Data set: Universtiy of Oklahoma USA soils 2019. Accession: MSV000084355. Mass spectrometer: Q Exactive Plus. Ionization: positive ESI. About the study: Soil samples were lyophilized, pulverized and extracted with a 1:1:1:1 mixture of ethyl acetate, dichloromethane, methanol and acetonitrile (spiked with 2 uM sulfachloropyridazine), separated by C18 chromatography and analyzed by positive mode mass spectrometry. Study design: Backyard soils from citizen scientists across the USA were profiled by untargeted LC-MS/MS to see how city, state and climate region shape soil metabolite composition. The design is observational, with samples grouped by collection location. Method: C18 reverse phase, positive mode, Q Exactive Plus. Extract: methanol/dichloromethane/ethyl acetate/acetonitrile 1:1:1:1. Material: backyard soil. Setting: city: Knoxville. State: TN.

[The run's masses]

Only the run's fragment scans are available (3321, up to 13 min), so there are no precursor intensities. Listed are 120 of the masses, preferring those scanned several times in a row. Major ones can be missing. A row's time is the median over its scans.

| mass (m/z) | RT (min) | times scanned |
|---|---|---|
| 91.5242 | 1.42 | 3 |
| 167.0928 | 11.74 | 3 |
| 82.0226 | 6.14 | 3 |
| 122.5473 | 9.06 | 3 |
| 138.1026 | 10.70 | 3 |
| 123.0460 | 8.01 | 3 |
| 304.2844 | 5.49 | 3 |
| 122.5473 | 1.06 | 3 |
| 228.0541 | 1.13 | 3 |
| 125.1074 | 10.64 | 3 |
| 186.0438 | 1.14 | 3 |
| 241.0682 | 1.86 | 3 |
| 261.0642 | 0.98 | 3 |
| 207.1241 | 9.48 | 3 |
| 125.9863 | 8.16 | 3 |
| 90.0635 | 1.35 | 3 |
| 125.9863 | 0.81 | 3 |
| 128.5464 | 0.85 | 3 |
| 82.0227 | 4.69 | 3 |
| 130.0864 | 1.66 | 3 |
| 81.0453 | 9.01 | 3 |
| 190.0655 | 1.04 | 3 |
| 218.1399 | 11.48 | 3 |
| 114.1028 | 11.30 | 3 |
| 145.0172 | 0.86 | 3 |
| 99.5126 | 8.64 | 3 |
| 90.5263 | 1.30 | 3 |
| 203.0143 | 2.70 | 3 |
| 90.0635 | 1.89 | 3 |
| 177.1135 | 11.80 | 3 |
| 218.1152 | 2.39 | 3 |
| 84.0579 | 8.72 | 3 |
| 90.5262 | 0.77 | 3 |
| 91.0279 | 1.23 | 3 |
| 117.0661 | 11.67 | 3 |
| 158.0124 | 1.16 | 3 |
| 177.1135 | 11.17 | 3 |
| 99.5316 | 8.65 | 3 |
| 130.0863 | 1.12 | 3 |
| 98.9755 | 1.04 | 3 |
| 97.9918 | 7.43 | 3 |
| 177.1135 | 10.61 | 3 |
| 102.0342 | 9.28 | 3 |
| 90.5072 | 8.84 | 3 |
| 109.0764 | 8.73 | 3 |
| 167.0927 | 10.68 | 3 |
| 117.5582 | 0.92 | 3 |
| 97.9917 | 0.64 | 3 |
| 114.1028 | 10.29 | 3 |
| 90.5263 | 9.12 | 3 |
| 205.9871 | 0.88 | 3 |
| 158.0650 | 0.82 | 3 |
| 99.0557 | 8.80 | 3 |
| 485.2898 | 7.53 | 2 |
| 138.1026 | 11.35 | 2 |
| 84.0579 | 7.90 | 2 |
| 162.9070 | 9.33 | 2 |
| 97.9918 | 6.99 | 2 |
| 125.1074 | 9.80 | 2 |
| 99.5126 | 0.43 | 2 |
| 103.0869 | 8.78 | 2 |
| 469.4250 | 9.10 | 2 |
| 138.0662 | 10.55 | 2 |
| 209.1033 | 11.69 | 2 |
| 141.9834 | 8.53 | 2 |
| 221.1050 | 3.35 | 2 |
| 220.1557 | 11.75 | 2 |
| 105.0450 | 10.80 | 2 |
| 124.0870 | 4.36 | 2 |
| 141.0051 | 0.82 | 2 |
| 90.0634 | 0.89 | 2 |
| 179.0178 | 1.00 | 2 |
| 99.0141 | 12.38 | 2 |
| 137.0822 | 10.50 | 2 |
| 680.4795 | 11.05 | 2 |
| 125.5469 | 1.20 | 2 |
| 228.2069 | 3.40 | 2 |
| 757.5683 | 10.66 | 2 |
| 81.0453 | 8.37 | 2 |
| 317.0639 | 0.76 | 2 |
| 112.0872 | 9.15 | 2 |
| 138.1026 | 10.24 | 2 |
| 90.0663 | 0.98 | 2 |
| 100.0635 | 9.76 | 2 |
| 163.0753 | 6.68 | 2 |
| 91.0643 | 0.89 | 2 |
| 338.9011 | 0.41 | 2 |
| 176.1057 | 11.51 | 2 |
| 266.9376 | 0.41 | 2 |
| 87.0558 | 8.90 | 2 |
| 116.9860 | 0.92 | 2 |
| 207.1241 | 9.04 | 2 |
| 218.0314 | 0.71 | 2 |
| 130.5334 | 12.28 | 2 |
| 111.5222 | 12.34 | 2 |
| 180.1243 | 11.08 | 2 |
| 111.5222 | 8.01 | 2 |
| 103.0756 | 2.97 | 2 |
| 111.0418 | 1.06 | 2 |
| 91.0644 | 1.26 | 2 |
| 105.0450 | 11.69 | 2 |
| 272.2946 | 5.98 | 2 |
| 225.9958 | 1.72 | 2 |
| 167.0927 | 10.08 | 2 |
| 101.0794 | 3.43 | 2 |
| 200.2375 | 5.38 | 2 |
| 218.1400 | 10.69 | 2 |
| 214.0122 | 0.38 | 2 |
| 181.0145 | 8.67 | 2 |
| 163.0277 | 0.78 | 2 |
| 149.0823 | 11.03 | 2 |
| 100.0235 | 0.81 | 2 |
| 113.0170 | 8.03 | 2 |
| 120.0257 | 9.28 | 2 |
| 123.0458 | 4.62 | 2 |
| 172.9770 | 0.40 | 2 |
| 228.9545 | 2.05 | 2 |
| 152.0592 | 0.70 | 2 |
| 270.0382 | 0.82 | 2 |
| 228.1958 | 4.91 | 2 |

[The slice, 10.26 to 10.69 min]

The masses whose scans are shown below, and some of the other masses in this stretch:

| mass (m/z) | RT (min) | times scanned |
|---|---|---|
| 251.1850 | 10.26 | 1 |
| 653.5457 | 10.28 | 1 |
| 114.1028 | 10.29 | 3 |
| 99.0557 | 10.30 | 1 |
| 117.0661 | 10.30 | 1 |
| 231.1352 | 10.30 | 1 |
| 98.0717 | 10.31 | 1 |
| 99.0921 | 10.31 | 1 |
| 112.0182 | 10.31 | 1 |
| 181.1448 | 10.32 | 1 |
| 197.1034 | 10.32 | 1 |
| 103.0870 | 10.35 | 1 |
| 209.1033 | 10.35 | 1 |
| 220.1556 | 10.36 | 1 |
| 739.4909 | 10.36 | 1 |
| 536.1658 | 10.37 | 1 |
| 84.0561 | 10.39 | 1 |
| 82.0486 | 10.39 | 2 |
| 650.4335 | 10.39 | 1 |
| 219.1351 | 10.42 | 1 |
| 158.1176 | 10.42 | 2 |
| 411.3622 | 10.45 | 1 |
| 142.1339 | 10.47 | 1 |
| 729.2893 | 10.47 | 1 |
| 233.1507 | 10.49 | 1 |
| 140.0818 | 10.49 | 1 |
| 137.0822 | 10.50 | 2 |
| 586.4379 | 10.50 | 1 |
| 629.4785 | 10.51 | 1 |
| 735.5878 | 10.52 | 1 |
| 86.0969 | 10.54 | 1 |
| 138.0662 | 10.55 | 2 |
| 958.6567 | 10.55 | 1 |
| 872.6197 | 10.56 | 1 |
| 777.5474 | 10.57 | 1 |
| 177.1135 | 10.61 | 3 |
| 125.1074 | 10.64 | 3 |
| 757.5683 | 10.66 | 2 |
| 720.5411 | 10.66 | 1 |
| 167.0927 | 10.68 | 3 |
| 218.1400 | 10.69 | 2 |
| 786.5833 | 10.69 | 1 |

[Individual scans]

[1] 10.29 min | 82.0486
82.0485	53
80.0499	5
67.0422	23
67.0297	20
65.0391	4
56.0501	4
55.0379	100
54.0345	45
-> Precursor loses HCN to 55.0379.

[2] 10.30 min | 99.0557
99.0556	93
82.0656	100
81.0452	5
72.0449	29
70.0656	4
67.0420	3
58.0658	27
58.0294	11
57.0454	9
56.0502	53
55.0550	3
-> Likely formula C4H6N2O ([M+H]+, ion C4H7N2O+).

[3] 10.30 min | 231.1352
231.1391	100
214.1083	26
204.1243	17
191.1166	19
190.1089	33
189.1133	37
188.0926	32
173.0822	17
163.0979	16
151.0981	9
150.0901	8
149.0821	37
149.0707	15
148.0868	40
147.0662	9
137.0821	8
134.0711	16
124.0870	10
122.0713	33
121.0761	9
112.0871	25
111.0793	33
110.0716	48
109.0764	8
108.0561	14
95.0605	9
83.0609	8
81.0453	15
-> Precursor loses NH3 to 214.1083, HCN to 204.1243. Ranked ion formulas (unconfirmed): C11H15N6+ 0.75. Under C11H15N6+: assigned product ions: 214.1083 C11H12N5+, 204.1243 C10H14N5+, 190.1089 C9H12N5+, 189.1133 C10H13N4+, 188.0926 C9H10N5+, 173.0822 C9H9N4+, 163.0979 C8H11N4+, 151.0981 C7H11N4+, 149.0821 C7H9N4+, 148.0868 C8H10N3+, 147.0662 C7H7N4+, 137.0821 C6H9N4+, 134.0711 C7H8N3+, 124.0870 C6H10N3+, 122.0713 C6H8N3+, 121.0761 C7H9N2+, 112.0871 C5H10N3+, 110.0716 C5H8N3+, 109.0764 C6H9N2+, 108.0561 C5H6N3+, 95.0605 C5H7N2+, 83.0609 C4H7N2+, 81.0453 C4H5N2+.

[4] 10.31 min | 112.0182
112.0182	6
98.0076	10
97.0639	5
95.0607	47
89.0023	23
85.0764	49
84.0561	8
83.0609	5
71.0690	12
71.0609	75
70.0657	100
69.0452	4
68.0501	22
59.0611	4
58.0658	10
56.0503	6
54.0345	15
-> Not annotated.

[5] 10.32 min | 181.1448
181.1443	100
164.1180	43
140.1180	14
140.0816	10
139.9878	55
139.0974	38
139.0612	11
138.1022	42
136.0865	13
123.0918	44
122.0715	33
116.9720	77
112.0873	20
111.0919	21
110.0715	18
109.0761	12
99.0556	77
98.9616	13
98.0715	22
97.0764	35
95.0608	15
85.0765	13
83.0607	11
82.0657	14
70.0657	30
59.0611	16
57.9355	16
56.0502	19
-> Best ion formula, uncertain: C9H17N4+.
Fragment ions:
- m/z 181.1443 precursor
- m/z 164.1180 C9H14N3+
- m/z 140.1180 C7H14N3+
- m/z 139.0974 C6H11N4+
- m/z 138.1022 C7H12N3+
- m/z 136.0865 C7H10N3+
- m/z 123.0918 C7H11N2+
- m/z 122.0715 C6H8N3+
- m/z 112.0873 C5H10N3+
- m/z 111.0919 C6H11N2+
- m/z 110.0715 C5H8N3+
- m/z 109.0761 C6H9N2+
- m/z 98.0715 C4H8N3+
- m/z 97.0764 C5H9N2+
- m/z 95.0608 C5H7N2+
- m/z 85.0765 C4H9N2+
- m/z 83.0607 C4H7N2+
- m/z 82.0657 C5H8N+
- m/z 70.0657 C4H8N+
- m/z 59.0611 C2H7N2+
- m/z 56.0502 C3H6N+

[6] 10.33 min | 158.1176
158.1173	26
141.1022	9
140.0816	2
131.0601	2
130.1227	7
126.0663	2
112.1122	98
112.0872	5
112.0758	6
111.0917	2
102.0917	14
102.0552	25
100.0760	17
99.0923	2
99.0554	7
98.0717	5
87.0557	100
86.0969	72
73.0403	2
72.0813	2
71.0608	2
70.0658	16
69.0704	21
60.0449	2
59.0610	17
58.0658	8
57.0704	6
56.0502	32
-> Likely formula C8H15NO2 ([M+H]+, ion C8H16NO2+).
Candidates for C8H15NO2 [M+H]+, with the chance of each:
- 2-(ethenylamino)-4-methylpentanoic acid, C=CNC(CC(C)C)C(=O)O: 0.13
- 2-methyl-4-(2-methylpropyl)-1,3-oxazolidin-5-one, CC(C)CC1NC(C)OC1=O: 0.04
- something else: 0.83
Fragment ions:
- m/z 158.1173 precursor
- m/z 130.1227 C7H16NO+
- m/z 112.1122 C7H14N+
- m/z 112.0758 C6H10NO+
- m/z 102.0917 C5H12NO+
- m/z 102.0552 C4H8NO2+
- m/z 100.0760 C5H10NO+
- m/z 86.0969 C5H12N+
- m/z 70.0658 C4H8N+
- m/z 69.0704 C5H9+
- m/z 58.0658 C3H8N+
- m/z 57.0704 C4H9+
- m/z 56.0502 C3H6N+

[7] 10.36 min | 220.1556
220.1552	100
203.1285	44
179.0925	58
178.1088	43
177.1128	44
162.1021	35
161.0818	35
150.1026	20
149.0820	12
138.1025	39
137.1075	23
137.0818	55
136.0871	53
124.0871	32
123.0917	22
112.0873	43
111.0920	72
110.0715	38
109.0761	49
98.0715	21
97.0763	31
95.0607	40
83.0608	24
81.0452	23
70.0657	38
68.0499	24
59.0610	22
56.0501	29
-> Best ion formula, uncertain: C11H18N5+.
Fragment ions:
- m/z 220.1552 precursor
- m/z 178.1088 C8H12N5+
- m/z 162.1021 C9H12N3+
- m/z 161.0818 C8H9N4+
- m/z 150.1026 C8H12N3+
- m/z 149.0820 C7H9N4+
- m/z 138.1025 C7H12N3+
- m/z 137.1075 C8H13N2+
- m/z 137.0818 C6H9N4+
- m/z 136.0871 C7H10N3+
- m/z 124.0871 C6H10N3+
- m/z 123.0917 C7H11N2+
- m/z 112.0873 C5H10N3+
- m/z 111.0920 C6H11N2+
- m/z 110.0715 C5H8N3+
- m/z 109.0761 C6H9N2+
- m/z 98.0715 C4H8N3+
- m/z 97.0763 C5H9N2+
- m/z 95.0607 C5H7N2+
- m/z 83.0608 C4H7N2+
- m/z 81.0452 C4H5N2+
- m/z 70.0657 C4H8N+
- m/z 68.0499 C4H6N+
- m/z 59.0610 C2H7N2+
- m/z 56.0501 C3H6N+

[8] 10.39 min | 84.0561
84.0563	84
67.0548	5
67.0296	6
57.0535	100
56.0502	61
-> Fragments with one fitting formula: 67.0548 C5H7+, 67.0296 C3H3N2+, 56.0502 C3H6N+.

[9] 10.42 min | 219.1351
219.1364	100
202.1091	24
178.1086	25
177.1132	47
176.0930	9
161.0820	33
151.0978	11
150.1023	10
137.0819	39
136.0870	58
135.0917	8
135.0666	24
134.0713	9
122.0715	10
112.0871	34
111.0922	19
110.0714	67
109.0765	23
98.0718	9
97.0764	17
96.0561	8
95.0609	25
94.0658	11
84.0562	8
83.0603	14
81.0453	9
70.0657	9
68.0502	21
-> Best ion formula, uncertain: C10H15N6+.
Fragment ions:
- m/z 219.1364 precursor
- m/z 202.1091 C10H12N5+
- m/z 178.1086 C8H12N5+
- m/z 176.0930 C8H10N5+
- m/z 161.0820 C8H9N4+
- m/z 151.0978 C7H11N4+
- m/z 150.1023 C8H12N3+
- m/z 137.0819 C6H9N4+
- m/z 136.0870 C7H10N3+
- m/z 135.0917 C8H11N2+
- m/z 135.0666 C6H7N4+
- m/z 134.0713 C7H8N3+
- m/z 122.0715 C6H8N3+
- m/z 112.0871 C5H10N3+
- m/z 111.0922 C6H11N2+
- m/z 110.0714 C5H8N3+
- m/z 109.0765 C6H9N2+
- m/z 98.0718 C4H8N3+
- m/z 97.0764 C5H9N2+
- m/z 96.0561 C4H6N3+
- m/z 95.0609 C5H7N2+
- m/z 94.0658 C6H8N+
- m/z 84.0562 C3H6N3+
- m/z 83.0603 C4H7N2+
- m/z 81.0453 C4H5N2+
- m/z 70.0657 C4H8N+
- m/z 68.0502 C4H6N+

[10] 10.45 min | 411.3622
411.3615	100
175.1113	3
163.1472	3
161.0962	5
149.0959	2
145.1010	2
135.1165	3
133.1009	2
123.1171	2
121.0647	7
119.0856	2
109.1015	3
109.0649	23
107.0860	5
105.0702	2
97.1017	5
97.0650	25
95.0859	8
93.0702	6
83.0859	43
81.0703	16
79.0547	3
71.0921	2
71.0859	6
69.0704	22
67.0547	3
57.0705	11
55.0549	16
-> Tentatively Stigmasta-4,22-dien-3-one, CCC(C=CC(C)C1CCC2C3CCC4=CC(=O)CCC4(C)C3CCC12C)C(C)C (C29H46O, [M+H]+).
Candidates for C29H46O [M+H]+, with the chance of each:
- Stigmasta-4,22-dien-3-one, CCC(C=CC(C)C1CCC2C3CCC4=CC(=O)CCC4(C)C3CCC12C)C(C)C: 0.56
- something else: 0.44
Fragment ions:
- m/z 411.3615 precursor
- m/z 175.1113 C12H15O+
- m/z 161.0962 C11H13O+
- m/z 149.0959 C10H13O+
- m/z 145.1010 C11H13+
- m/z 135.1165 C10H15+
- m/z 123.1171 C9H15+
- m/z 121.0647 C8H9O+
- m/z 119.0856 C9H11+
- m/z 109.1015 C8H13+
- m/z 109.0649 C7H9O+
- m/z 107.0860 C8H11+
- m/z 105.0702 C8H9+
- m/z 97.1017 C7H13+
- m/z 97.0650 C6H9O+
- m/z 95.0859 C7H11+
- m/z 93.0702 C7H9+
- m/z 83.0859 C6H11+
- m/z 81.0703 C6H9+
- m/z 79.0547 C6H7+
- m/z 71.0859 C5H11+
- m/z 69.0704 C5H9+
- m/z 67.0547 C5H7+
- m/z 57.0705 C4H9+
- m/z 55.0549 C4H7+

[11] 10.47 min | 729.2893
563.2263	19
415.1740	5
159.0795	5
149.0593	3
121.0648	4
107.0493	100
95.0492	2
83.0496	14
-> Tentatively O=C(CCc1ccc(O)cc1)OCC(COC(=O)CCc1ccc(O)cc1)(COC(=O)CCc1ccc(O)cc1)COC(=O)CCc1ccc(O)cc1 (C41H44O12, [M+H]+).
Candidates for C41H44O12 [M+H]+, with the chance of each:
- O=C(CCc1ccc(O)cc1)OCC(COC(=O)CCc1ccc(O)cc1)(COC(=O)CCc1ccc(O)cc1)COC(=O)CCc1ccc(O)cc1: 0.69
- something else: 0.31
Fragment ions:
- m/z 563.2263 C32H35O9+
- m/z 415.1740 C23H27O7+
- m/z 121.0648 C8H9O+
- m/z 107.0493 C7H7O+
- m/z 83.0496 C5H7O+

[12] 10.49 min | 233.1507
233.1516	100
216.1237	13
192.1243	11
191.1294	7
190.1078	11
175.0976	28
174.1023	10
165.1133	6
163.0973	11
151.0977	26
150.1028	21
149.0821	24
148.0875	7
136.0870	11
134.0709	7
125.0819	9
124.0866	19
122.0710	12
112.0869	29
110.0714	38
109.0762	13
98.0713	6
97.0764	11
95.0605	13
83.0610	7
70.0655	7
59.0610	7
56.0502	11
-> Likely formula C11H16N6 ([M+H]+, ion C11H17N6+). This scan alone may not settle the call.
Fragment ions:
- m/z 233.1516 precursor
- m/z 192.1243 C9H14N5+
- m/z 191.1294 C10H15N4+
- m/z 175.0976 C9H11N4+
- m/z 174.1023 C10H12N3+
- m/z 165.1133 C8H13N4+
- m/z 163.0973 C8H11N4+
- m/z 151.0977 C7H11N4+
- m/z 150.1028 C8H12N3+
- m/z 149.0821 C7H9N4+
- m/z 148.0875 C8H10N3+
- m/z 136.0870 C7H10N3+
- m/z 134.0709 C7H8N3+
- m/z 125.0819 C5H9N4+
- m/z 124.0866 C6H10N3+
- m/z 122.0710 C6H8N3+
- m/z 112.0869 C5H10N3+
- m/z 110.0714 C5H8N3+
- m/z 109.0762 C6H9N2+
- m/z 98.0713 C4H8N3+
- m/z 97.0764 C5H9N2+
- m/z 95.0605 C5H7N2+
- m/z 83.0610 C4H7N2+
- m/z 70.0655 C4H8N+
- m/z 59.0610 C2H7N2+
- m/z 56.0502 C3H6N+

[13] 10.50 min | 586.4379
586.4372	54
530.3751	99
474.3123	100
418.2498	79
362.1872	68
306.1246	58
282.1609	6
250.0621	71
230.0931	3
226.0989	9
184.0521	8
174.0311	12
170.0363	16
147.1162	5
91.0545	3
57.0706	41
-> Likely formula C36H60NO3P ([M+H]+, ion C36H61NO3P+).
Candidates for C36H60NO3P [M+H]+, with the chance of each:
- CCCCN(CCCC)P(=O)(Oc1ccc(C(C)(C)C)cc1C(C)(C)C)Oc1ccc(C(C)(C)C)cc1C(C)(C)C (in silico): 0.11
- CC(C)(C)c1cc(C(C)(C)C)c(OP(N)(=O)Oc2c(C(C)(C)C)cc(C(C)(C)C)cc2C(C)(C)C)c(C(C)(C)C)c1 (in silico): 0.03
- something else: 0.86
Fragment ions:
- m/z 586.4372 precursor
- m/z 530.3751 C32H53NO3P+
- m/z 474.3123 C28H45NO3P+
- m/z 418.2498 C24H37NO3P+
- m/z 362.1872 C20H29NO3P+
- m/z 306.1246 C16H21NO3P+
- m/z 250.0621 C12H13NO3P+
- m/z 174.0311 C6H9NO3P+
- m/z 147.1162 C11H15+
- m/z 57.0706 C4H9+

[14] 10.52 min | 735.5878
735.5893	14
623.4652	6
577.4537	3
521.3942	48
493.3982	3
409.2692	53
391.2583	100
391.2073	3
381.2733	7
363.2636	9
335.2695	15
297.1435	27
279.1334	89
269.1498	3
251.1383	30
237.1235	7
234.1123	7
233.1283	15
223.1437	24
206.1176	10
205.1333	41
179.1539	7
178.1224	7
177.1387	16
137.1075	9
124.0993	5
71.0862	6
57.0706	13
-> Ranked ion formulas (unconfirmed): C43H79N2O7+ 0.52. Under C43H79N2O7+: assigned ions: 623.4652 C35H63N2O7+, 521.3942 C30H53N2O5+, 409.2692 C22H37N2O5+, 391.2583 C22H35N2O4+, 363.2636 C21H35N2O3+, 335.2695 C20H35N2O2+, 279.1334 C14H19N2O4+, 237.1235 C12H17N2O3+, 234.1123 C13H16NO3+, 233.1283 C13H17N2O2+, 223.1437 C12H19N2O2+, 206.1176 C12H16NO2+, 205.1333 C12H17N2O+, 179.1539 C11H19N2+, 178.1224 C11H16NO+, 177.1387 C11H17N2+, 137.1075 C8H13N2+, 71.0862 C5H11+, 57.0706 C4H9+.

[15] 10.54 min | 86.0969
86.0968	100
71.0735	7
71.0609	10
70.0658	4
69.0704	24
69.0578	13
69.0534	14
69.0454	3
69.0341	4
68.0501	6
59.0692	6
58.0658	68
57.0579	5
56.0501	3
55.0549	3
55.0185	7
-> Likely formula C5H11N ([M+H]+, ion C5H12N+).
Fragment ions:
- m/z 86.0968 precursor
- m/z 70.0658 C4H8N+
- m/z 69.0704 C5H9+
- m/z 58.0658 C3H8N+
- m/z 56.0501 C3H6N+
- m/z 55.0549 C4H7+

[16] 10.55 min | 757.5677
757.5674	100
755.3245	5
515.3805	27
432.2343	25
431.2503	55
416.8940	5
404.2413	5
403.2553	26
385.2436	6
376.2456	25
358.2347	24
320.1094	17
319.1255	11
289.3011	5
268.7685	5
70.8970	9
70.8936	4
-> Ranked ion formulas (unconfirmed): C40H77N4O9+ 0.30.

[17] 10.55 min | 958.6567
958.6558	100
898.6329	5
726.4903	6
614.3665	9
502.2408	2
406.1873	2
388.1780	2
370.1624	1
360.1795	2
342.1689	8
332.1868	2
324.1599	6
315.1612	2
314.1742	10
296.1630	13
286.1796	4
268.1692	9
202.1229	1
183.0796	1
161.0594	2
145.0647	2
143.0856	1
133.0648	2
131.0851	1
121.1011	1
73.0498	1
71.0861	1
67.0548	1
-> Fragments with one fitting formula: 143.0856 C11H11+, 131.0851 C10H11+, 121.1011 C9H13+, 71.0861 C5H11+, 67.0548 C5H7+.

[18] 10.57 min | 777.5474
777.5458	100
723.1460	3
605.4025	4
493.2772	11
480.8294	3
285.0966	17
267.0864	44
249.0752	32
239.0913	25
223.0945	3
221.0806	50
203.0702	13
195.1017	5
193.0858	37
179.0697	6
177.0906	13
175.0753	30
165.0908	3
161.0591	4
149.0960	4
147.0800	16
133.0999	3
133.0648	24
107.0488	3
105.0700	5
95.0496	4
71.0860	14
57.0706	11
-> Fragments with one fitting formula: 105.0700 C8H9+, 95.0496 C6H7O+, 71.0860 C5H11+, 57.0706 C4H9+.

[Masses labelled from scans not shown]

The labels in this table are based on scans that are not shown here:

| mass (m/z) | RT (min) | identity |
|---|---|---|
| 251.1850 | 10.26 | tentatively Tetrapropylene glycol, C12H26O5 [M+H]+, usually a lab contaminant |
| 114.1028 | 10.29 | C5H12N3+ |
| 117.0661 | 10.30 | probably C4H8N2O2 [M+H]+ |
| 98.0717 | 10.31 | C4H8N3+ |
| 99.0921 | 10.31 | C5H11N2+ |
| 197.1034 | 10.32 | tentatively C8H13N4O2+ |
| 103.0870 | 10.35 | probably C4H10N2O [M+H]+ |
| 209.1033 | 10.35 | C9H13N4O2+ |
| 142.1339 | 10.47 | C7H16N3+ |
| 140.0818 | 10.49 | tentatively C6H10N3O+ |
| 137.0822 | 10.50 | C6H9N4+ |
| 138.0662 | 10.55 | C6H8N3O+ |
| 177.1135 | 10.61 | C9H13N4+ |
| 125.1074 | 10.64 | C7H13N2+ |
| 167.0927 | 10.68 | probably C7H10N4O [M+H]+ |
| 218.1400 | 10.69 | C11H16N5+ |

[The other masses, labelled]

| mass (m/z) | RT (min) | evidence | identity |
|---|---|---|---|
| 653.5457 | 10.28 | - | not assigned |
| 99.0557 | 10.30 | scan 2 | probably C4H6N2O [M+H]+ |
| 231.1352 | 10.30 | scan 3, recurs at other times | not assigned (perhaps background, or a peak's tail) |
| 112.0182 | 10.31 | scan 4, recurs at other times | not assigned (perhaps background, or a peak's tail) |
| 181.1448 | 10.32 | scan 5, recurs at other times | tentatively C9H17N4+ (perhaps background, or a peak's tail) |
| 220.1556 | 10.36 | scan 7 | tentatively C11H18N5+ |
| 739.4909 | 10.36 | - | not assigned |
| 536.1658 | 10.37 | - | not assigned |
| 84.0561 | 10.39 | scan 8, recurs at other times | not assigned (perhaps background, or a peak's tail) |
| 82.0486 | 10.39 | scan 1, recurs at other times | not assigned (perhaps background, or a peak's tail) |
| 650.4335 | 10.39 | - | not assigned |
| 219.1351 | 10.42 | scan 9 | tentatively C10H15N6+ |
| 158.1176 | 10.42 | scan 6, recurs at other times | probably C8H15NO2 [M+H]+ (perhaps background, or a peak's tail) |
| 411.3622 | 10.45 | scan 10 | tentatively Stigmasta-4,22-dien-3-one, C29H46O [M+H]+ |
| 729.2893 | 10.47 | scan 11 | tentatively O=C(CCc1ccc(O)cc1)OCC(COC(=O)CCc1ccc(O)cc1)(COC(=O)CCc1ccc(O)cc1)COC(=O)CCc1ccc(O)cc1, C41H44O12 [M+H]+, usually a lab contaminant |
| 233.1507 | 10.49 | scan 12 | probably C11H16N6 [M+H]+ |
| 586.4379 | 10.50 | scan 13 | probably C36H60NO3P [M+H]+ |
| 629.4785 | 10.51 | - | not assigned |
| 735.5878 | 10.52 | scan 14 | not assigned |
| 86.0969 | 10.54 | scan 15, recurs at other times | probably C5H11N [M+H]+ (perhaps background, or a peak's tail) |
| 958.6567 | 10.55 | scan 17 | not assigned |
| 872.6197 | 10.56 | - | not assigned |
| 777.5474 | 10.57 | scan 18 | not assigned |
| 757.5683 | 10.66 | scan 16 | not assigned |
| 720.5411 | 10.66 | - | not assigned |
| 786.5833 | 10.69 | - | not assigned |